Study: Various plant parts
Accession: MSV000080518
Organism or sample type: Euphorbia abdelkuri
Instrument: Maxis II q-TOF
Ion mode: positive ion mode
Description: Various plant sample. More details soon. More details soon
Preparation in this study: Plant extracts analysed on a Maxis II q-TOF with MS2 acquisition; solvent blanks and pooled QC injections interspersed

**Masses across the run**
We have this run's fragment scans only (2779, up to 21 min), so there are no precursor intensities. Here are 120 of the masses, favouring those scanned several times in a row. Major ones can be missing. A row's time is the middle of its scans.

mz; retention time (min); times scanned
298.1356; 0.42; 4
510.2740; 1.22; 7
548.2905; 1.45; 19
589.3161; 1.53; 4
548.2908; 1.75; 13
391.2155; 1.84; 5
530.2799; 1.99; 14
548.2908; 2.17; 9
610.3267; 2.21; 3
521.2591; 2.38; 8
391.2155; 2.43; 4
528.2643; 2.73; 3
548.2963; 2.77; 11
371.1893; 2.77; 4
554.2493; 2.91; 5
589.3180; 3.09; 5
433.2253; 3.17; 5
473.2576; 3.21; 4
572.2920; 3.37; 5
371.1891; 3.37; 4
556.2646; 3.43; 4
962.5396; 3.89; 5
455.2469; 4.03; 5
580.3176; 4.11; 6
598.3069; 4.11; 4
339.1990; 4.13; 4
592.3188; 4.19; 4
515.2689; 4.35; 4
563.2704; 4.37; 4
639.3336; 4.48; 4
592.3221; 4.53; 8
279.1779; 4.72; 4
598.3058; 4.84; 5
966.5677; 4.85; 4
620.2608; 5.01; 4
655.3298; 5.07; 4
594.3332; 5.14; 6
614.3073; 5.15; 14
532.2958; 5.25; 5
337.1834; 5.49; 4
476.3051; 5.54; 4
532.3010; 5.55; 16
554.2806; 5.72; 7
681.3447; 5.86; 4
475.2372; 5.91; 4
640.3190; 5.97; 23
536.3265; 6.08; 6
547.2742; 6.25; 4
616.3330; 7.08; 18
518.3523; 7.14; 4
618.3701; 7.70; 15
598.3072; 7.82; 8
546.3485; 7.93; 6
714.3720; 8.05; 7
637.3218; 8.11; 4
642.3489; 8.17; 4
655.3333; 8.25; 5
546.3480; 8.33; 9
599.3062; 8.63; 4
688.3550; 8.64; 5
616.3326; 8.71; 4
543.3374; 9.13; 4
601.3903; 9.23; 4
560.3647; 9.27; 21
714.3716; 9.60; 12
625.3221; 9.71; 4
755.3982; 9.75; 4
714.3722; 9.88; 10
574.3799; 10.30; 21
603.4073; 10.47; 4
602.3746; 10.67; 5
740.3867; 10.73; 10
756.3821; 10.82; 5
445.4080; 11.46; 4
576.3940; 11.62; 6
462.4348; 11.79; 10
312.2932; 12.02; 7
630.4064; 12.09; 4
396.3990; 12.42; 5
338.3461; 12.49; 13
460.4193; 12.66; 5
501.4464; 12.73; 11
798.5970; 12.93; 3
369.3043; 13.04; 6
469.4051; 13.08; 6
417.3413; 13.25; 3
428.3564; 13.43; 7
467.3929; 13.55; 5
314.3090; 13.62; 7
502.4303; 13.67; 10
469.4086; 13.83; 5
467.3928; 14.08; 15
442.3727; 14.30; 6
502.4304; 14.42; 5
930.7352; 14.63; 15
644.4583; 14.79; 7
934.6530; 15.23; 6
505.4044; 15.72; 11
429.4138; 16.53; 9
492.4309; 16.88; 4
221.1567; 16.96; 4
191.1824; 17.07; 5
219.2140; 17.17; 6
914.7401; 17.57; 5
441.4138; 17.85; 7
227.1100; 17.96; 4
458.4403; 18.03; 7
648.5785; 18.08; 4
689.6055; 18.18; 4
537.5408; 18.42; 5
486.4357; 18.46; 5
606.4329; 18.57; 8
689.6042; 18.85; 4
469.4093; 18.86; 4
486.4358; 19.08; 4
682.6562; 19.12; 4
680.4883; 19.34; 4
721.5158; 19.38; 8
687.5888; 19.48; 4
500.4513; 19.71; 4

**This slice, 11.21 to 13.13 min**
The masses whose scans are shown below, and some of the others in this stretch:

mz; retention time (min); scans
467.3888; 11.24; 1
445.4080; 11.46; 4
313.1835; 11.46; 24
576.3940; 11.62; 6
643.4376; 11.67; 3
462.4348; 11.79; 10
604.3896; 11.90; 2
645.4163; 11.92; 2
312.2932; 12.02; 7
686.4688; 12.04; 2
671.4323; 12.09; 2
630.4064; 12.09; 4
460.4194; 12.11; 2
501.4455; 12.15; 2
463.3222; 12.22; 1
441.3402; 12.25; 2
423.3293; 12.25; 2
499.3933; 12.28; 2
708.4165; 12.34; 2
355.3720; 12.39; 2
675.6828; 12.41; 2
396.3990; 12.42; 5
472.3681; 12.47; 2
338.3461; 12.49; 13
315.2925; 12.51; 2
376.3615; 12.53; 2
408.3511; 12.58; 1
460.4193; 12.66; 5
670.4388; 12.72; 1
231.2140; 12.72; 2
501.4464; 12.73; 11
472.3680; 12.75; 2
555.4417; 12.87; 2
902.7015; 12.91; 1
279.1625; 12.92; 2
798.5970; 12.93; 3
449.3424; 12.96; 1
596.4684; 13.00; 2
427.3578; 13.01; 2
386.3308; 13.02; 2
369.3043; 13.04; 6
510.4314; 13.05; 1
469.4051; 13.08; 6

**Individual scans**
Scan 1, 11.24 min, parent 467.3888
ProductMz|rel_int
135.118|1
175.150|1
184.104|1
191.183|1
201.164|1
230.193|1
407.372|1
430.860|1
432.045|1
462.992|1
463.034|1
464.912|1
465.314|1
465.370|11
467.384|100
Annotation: Composition C32H51O2+; not identified further. A better scan would help confirm this.

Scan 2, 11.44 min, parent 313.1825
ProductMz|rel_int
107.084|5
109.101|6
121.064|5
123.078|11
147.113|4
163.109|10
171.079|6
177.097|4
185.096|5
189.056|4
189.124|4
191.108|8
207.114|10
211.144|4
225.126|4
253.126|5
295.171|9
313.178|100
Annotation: Ion formula probably C20H25O3+. A better scan would help confirm this.
Fragment ions:
- m/z 107.084 C8H11+
- m/z 109.101 C8H13+
- m/z 121.064 C8H9O+
- m/z 123.078 C8H11O+
- m/z 171.079 C12H11O+
- m/z 185.096 C13H13O+
- m/z 189.056 C11H9O3+
- m/z 191.108 C12H15O2+
- m/z 225.126 C16H17O+

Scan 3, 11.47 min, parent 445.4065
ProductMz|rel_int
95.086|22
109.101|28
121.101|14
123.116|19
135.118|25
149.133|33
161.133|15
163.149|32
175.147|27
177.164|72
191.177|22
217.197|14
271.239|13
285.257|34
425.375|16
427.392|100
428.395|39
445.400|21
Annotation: Ion formula probably C30H53O2+. A better scan would help confirm this.
Fragment ions:
- m/z 95.086 C7H11+
- m/z 109.101 C8H13+
- m/z 121.101 C9H13+
- m/z 123.116 C9H15+
- m/z 135.118 C10H15+
- m/z 149.133 C11H17+
- m/z 161.133 C12H17+
- m/z 163.149 C12H19+
- m/z 175.147 C13H19+
- m/z 177.164 C13H21+
- m/z 191.177 C14H23+
- m/z 271.239 C20H31+
- m/z 285.257 C21H33+
- m/z 427.392 C30H51O+
- m/z 445.400 C30H53O2+ precursor

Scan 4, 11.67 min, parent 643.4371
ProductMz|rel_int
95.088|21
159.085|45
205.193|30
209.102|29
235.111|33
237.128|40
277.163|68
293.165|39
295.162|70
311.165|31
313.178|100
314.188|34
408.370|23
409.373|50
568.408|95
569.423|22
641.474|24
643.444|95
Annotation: Precursor loses C2H5NO2 to 568.408. Formula: undetermined. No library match.

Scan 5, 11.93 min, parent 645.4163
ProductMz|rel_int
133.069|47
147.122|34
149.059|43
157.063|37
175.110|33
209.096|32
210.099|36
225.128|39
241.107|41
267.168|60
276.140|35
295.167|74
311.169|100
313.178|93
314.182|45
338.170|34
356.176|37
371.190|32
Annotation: Ion formula probably C36H57N2O8+. Another ion of the same compound would help confirm this.
Fragment ions:
- m/z 149.059 C9H9O2+
- m/z 157.063 C11H9O+
- m/z 175.110 C12H15O+
- m/z 209.096 C15H13O+
- m/z 225.128 C16H17O+
- m/z 241.107 C12H17O5+
- m/z 267.168 C14H23N2O3+
- m/z 276.140 C19H18NO+
- m/z 311.169 C13H27O8+

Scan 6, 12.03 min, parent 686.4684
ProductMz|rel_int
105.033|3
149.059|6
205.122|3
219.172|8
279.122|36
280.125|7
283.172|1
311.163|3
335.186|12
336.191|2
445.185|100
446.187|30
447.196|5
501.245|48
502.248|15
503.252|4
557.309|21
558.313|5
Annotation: Ion formula probably C40H64NO8+. A better scan would help confirm this.
Fragment ions:
- m/z 149.059 C9H9O2+
- m/z 219.172 C15H23O+
- m/z 279.122 C15H19O5+
- m/z 335.186 C19H27O5+
- m/z 445.185 C24H29O8+
- m/z 447.196 C24H31O8+
- m/z 501.245 C28H37O8+
- m/z 557.309 C32H45O8+
Structure candidates for C40H60O8 [M+NH4]+, most likely first:
- CC(C)(C)c1cc(CCC(=O)OCC2(COC(=O)CCc3cc(C(C)(C)C)c(O)c(C(C)(C)C)c3)COCOC2)cc(C(C)(C)C)c1O (in silico) (0.10)
- CC(COC=O)(COC(=O)CCc1cc(C(C)(C)C)c(O)c(C(C)(C)C)c1)COC(=O)CCc1cc(C(C)(C)C)c(O)c(C(C)(C)C)c1 (0.07)
- something else (0.83)

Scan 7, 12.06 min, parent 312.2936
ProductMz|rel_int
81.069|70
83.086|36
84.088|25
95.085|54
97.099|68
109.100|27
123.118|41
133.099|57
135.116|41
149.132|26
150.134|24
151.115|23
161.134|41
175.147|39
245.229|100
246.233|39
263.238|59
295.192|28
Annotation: Low-mass fragments fit 123.118 C9H15+, 97.099 C7H13+, 83.086 C6H11+. Formula: undetermined. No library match.

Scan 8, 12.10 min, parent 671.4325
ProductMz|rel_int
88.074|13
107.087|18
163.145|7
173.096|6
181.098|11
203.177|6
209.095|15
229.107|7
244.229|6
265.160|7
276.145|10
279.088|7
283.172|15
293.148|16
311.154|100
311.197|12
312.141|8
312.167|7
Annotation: Low-mass fragments fit 107.087 C8H11+, 88.074 C4H10NO+. Formula: undetermined. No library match.

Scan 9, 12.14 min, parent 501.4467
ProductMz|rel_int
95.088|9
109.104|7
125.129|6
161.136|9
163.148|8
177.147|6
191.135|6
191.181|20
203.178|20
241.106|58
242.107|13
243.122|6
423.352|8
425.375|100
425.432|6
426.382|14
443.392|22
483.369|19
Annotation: Ion formula probably C32H57N2O2+. Another ion of the same compound would help confirm this.
Fragment ions:
- m/z 163.148 C12H19+
- m/z 191.181 C14H23+
- m/z 203.178 C15H23+
- m/z 425.375 C30H49O+
- m/z 443.392 C30H51O2+

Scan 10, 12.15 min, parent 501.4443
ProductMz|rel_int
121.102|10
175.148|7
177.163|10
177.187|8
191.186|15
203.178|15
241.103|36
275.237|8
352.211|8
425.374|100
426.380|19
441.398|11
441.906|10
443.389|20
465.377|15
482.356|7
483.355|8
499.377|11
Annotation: Ion formula probably C32H57N2O2+. Another ion of the same compound would help confirm this.
Fragment ions:
- m/z 121.102 C9H13+
- m/z 175.148 C13H19+
- m/z 177.163 C13H21+
- m/z 203.178 C15H23+
- m/z 275.237 C19H31O+
- m/z 425.374 C30H49O+
- m/z 443.389 C30H51O2+

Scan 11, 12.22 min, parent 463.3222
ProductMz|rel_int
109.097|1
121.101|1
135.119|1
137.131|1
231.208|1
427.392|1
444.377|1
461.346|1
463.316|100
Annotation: Composition C29H44NaO3+; not identified further. Another ion of the same compound would help confirm this.

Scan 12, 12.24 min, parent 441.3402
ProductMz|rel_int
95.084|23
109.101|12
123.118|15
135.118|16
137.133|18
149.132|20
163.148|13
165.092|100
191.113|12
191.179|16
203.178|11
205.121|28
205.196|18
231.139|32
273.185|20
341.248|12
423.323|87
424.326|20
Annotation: Likely formula C29H44O3 ([M+H]+, ion C29H45O3+). Class: Prenol lipids.
Fragment ions:
- m/z 95.084 C7H11+
- m/z 109.101 C8H13+
- m/z 123.118 C9H15+
- m/z 135.118 C10H15+
- m/z 137.133 C10H17+
- m/z 149.132 C11H17+
- m/z 163.148 C12H19+
- m/z 165.092 C10H13O2+
- m/z 191.179 C14H23+
- m/z 203.178 C15H23+
- m/z 205.121 C13H17O2+
- m/z 205.196 C15H25+
- m/z 231.139 C15H19O2+
- m/z 273.185 C18H25O2+
- m/z 341.248 C23H33O2+
- m/z 423.323 C29H43O2+
Structure candidates for C29H44O3 [M+H]+, most likely first:
- Vatiquinone, CC(C)=CCCC(C)=CCCC(C)=CCCC(C)(O)CCC1=C(C)C(=O)C(C)=C(C)C1=O (0.25)
- 13'-hydroxy-alpha-tocotrienol, CC(=CCCC(C)=CCCC(C)=CCCC1(C)CCc2c(C)c(O)c(C)c(C)c2O1)CO (0.06)
- something else (0.69)

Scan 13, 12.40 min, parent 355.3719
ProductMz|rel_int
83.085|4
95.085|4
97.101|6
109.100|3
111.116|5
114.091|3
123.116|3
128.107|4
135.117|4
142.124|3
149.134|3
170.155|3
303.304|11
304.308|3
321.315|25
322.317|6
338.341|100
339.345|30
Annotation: Low-mass fragments fit 111.116 C8H15+, 97.101 C7H13+. Formula: undetermined. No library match.

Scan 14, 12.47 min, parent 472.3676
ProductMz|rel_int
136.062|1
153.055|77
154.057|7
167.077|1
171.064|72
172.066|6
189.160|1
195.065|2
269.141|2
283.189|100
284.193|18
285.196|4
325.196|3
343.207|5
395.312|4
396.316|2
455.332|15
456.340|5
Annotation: Likely formula C26H46O6 ([M+NH4]+, ion C26H50NO6+).
Fragment ions:
- m/z 153.055 C8H9O3+
- m/z 171.064 C8H11O4+
- m/z 283.189 C16H27O4+
- m/z 343.207 C18H31O6+
- m/z 395.312 C24H43O4+
- m/z 455.332 C26H47O6+

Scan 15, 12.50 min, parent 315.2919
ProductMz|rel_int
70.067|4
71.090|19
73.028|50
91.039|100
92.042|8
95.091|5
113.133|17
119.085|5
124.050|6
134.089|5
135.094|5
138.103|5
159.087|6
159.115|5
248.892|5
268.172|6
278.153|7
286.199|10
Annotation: Likely formula C19H38O3 ([M+H]+, ion C19H39O3+). A better scan would help confirm this.
Fragment ions:
- m/z 73.028 C3H5O2+
- m/z 91.039 C3H7O3+
- m/z 113.133 C8H17+
- m/z 119.085 C9H11+

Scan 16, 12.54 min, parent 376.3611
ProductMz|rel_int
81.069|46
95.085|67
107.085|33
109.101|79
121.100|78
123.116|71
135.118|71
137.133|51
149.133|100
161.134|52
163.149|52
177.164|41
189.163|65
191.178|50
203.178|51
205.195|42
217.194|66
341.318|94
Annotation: Likely formula C25H42O ([M+NH4]+, ion C25H46NO+). Class: Prenol lipids.
Fragment ions:
- m/z 81.069 C6H9+
- m/z 95.085 C7H11+
- m/z 107.085 C8H11+
- m/z 109.101 C8H13+
- m/z 121.100 C9H13+
- m/z 123.116 C9H15+
- m/z 135.118 C10H15+
- m/z 137.133 C10H17+
- m/z 149.133 C11H17+
- m/z 161.134 C12H17+
- m/z 163.149 C12H19+
- m/z 177.164 C13H21+
- m/z 189.163 C14H21+
- m/z 191.178 C14H23+
- m/z 203.178 C15H23+
- m/z 205.195 C15H25+
- m/z 217.194 C16H25+
- m/z 341.318 C25H41+

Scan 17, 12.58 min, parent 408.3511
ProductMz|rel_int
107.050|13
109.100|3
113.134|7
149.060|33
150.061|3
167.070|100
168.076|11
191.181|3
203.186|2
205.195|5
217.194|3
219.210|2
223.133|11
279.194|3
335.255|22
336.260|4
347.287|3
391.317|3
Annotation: [M+NH4]+ of C25H42O3; probably Octyl-3,5-di-tert-butyl-4-hydroxyhydrocinnamate, CCCCCCCCOC(=O)CCc1cc(C(C)(C)C)c(O)c(C(C)(C)C)c1 or a near isomer.
Fragment ions:
- m/z 107.050 C7H7O+
- m/z 113.134 C8H17+
- m/z 149.060 C9H9O2+
- m/z 167.070 C9H11O3+
- m/z 205.195 C15H25+
- m/z 223.133 C13H19O3+
- m/z 335.255 C21H35O3+
Structure candidates for C25H42O3 [M+NH4]+, most likely first:
- Octyl-3,5-di-tert-butyl-4-hydroxyhydrocinnamate, CCCCCCCCOC(=O)CCc1cc(C(C)(C)C)c(O)c(C(C)(C)C)c1 (0.30)
- 2-ethylhexyl 3-(3,5-ditert-butyl-4-hydroxyphenyl)propanoate, CCCCC(CC)COC(=O)CCc1cc(C(C)(C)C)c(O)c(C(C)(C)C)c1 (0.09)
- CC(C)CCCCCOC(=O)CCc1cc(C(C)(C)C)c(O)c(C(C)(C)C)c1 (0.03)
- something else (0.58)

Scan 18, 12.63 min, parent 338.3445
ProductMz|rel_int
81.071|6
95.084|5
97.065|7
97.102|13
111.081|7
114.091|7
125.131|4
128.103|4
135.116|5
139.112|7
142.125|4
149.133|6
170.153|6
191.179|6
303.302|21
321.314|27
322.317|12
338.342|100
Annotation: Likely the lipid FA 22:1 amide (C22H43NO, [M+H]+).
Fragment ions:
- m/z 81.071 C6H9+
- m/z 95.084 C7H11+
- m/z 97.065 C6H9O+
- m/z 97.102 C7H13+
- m/z 111.081 C7H11O+
- m/z 114.091 C6H12NO+
- m/z 125.131 C9H17+
- m/z 135.116 C10H15+
- m/z 139.112 C9H15O+
- m/z 149.133 C11H17+
- m/z 170.153 C10H20NO+
- m/z 303.302 C22H39+
- m/z 321.314 C22H41O+
- m/z 338.342 C22H44NO+ precursor

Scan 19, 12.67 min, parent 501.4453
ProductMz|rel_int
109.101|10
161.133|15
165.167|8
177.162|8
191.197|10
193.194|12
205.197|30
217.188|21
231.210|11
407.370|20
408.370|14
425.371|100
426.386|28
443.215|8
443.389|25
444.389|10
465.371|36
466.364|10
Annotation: Formula: undetermined. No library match.

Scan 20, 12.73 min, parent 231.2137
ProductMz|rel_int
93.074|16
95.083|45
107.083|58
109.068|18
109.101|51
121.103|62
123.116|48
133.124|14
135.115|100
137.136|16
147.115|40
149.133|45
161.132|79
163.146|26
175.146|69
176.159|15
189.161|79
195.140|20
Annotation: Low-mass fragments fit 149.133 C11H17+. Formula: undetermined. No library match.

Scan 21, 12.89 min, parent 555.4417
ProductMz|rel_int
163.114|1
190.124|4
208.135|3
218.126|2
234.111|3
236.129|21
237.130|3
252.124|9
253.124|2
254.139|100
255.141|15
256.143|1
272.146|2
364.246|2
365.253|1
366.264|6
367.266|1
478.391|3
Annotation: Ion formula probably C31H59N2O6+.
Fragment ions:
- m/z 236.129 C13H18NO3+
- m/z 252.124 C13H18NO4+
- m/z 254.139 C13H20NO4+
- m/z 366.264 C21H36NO4+

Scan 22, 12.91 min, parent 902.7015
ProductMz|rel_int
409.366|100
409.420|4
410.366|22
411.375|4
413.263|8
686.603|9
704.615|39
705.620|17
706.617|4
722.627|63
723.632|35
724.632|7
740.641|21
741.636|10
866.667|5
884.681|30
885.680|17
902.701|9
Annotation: Precursor loses NH3 to 885.680, C6H10O5 to 740.641. Formula: undetermined. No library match.

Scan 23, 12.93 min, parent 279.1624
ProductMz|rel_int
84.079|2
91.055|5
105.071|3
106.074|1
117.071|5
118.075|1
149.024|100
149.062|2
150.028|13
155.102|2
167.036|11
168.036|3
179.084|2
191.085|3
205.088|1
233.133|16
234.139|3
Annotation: Likely formula C16H22O4 ([M+H]+, ion C16H23O4+). Class: Benzene and substituted derivatives.
Fragment ions:
- m/z 91.055 C7H7+
- m/z 117.071 C9H9+
- m/z 149.024 C8H5O3+

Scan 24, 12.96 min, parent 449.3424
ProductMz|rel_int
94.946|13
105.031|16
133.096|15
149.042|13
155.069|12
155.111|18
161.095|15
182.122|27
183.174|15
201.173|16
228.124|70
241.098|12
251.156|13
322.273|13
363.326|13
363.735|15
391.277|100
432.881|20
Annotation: Ion formula probably C29H46NaO2+. Another ion of the same compound would help confirm this. Much of the strong signal is not assigned to this ion.

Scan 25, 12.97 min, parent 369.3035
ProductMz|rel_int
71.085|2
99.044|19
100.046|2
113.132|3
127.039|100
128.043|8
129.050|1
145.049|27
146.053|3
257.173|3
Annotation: Likely formula C22H40O4 ([M+H]+, ion C22H41O4+).
Fragment ions:
- m/z 99.044 C5H7O2+
- m/z 127.039 C6H7O3+
- m/z 145.049 C6H9O4+

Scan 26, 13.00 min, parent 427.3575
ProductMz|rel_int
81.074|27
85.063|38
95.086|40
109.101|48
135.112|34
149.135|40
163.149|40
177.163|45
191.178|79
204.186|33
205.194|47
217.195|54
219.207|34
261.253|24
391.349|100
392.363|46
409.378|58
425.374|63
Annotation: Composition C29H47O2+; not identified further.

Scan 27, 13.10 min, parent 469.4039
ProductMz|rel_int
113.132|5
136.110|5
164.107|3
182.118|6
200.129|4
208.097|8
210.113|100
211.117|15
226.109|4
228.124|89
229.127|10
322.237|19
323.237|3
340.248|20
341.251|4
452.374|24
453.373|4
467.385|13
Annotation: Ion formula probably C27H53N2O4+. A better scan would help confirm this.
Fragment ions:
- m/z 113.132 C8H17+
- m/z 136.110 C9H14N+
- m/z 182.118 C10H16NO2+
- m/z 200.129 C10H18NO3+
- m/z 208.097 C11H14NO3+
- m/z 210.113 C11H16NO3+
- m/z 228.124 C11H18NO4+
- m/z 340.248 C19H34NO4+
- m/z 452.374 C27H50NO4+
- m/z 453.373 C26H49N2O4+

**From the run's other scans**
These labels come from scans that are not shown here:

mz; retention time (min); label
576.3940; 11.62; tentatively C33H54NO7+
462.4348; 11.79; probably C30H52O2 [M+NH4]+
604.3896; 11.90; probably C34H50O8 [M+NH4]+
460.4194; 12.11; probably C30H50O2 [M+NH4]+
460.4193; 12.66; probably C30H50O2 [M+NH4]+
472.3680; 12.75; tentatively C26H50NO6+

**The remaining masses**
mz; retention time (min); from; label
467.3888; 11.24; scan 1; probably C32H51O2+
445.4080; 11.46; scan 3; tentatively C30H53O2+
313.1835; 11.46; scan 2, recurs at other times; tentatively C20H25O3+ (perhaps background, or a peak's tail)
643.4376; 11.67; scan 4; unknown
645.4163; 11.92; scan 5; tentatively C36H57N2O8+
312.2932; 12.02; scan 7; unknown
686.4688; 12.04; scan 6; tentatively C40H64NO8+
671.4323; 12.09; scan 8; unknown
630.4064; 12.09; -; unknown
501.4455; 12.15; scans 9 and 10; tentatively C32H57N2O2+
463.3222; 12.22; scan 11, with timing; probably [M+Na]+ of the molecule that gives 441.3402 (C29H44O3)
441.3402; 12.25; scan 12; probably C29H44O3 [M+H]+
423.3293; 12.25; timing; probably [M+H-H2O]+ of the molecule that gives 441.3402 (C29H44O3)
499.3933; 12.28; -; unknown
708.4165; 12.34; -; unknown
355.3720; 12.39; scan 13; unknown
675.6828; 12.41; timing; probably [2M+H]+ of the molecule that gives 338.3461 (likely FA 22:1 amide), usually a lab contaminant
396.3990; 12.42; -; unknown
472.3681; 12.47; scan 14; probably C26H46O6 [M+NH4]+
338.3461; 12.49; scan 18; likely FA 22:1 amide, C22H43NO [M+H]+, usually a lab contaminant
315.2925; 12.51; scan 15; probably C19H38O3 [M+H]+
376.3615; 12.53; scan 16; probably C25H42O [M+NH4]+
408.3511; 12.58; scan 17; likely Octyl-3,5-di-tert-butyl-4-hydroxyhydrocinnamate or an isomer, C25H42O3 [M+NH4]+, usually a lab contaminant
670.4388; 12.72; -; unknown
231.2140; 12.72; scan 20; unknown
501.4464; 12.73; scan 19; unknown
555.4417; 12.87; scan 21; tentatively C31H59N2O6+
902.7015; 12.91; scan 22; unknown
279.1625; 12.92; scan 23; probably C16H22O4 [M+H]+
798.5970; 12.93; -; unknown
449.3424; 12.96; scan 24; tentatively C29H46NaO2+ (the spectrum may be mixed)
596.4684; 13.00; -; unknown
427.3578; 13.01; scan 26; probably C29H47O2+
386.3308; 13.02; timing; probably [M+NH4]+ of the molecule that gives 369.3043 (C22H40O4)
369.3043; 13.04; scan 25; probably C22H40O4 [M+H]+
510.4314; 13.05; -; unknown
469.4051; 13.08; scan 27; tentatively C27H53N2O4+

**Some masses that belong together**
- At 12.25 min, 3 masses probably come from one molecule, C29H44O3: 441.3402 [M+H]+, 463.3222 [M+Na]+ and 423.3293 [M+H-H2O]+.
- At 12.49 min, 2 masses probably come from one molecule, likely FA 22:1 amide (C22H43NO), usually a lab contaminant: 338.3461 [M+H]+ and 675.6828 [2M+H]+.
- At 13.04 min, 2 masses probably come from one molecule, C22H40O4: 369.3043 [M+H]+ and 386.3308 [M+NH4]+.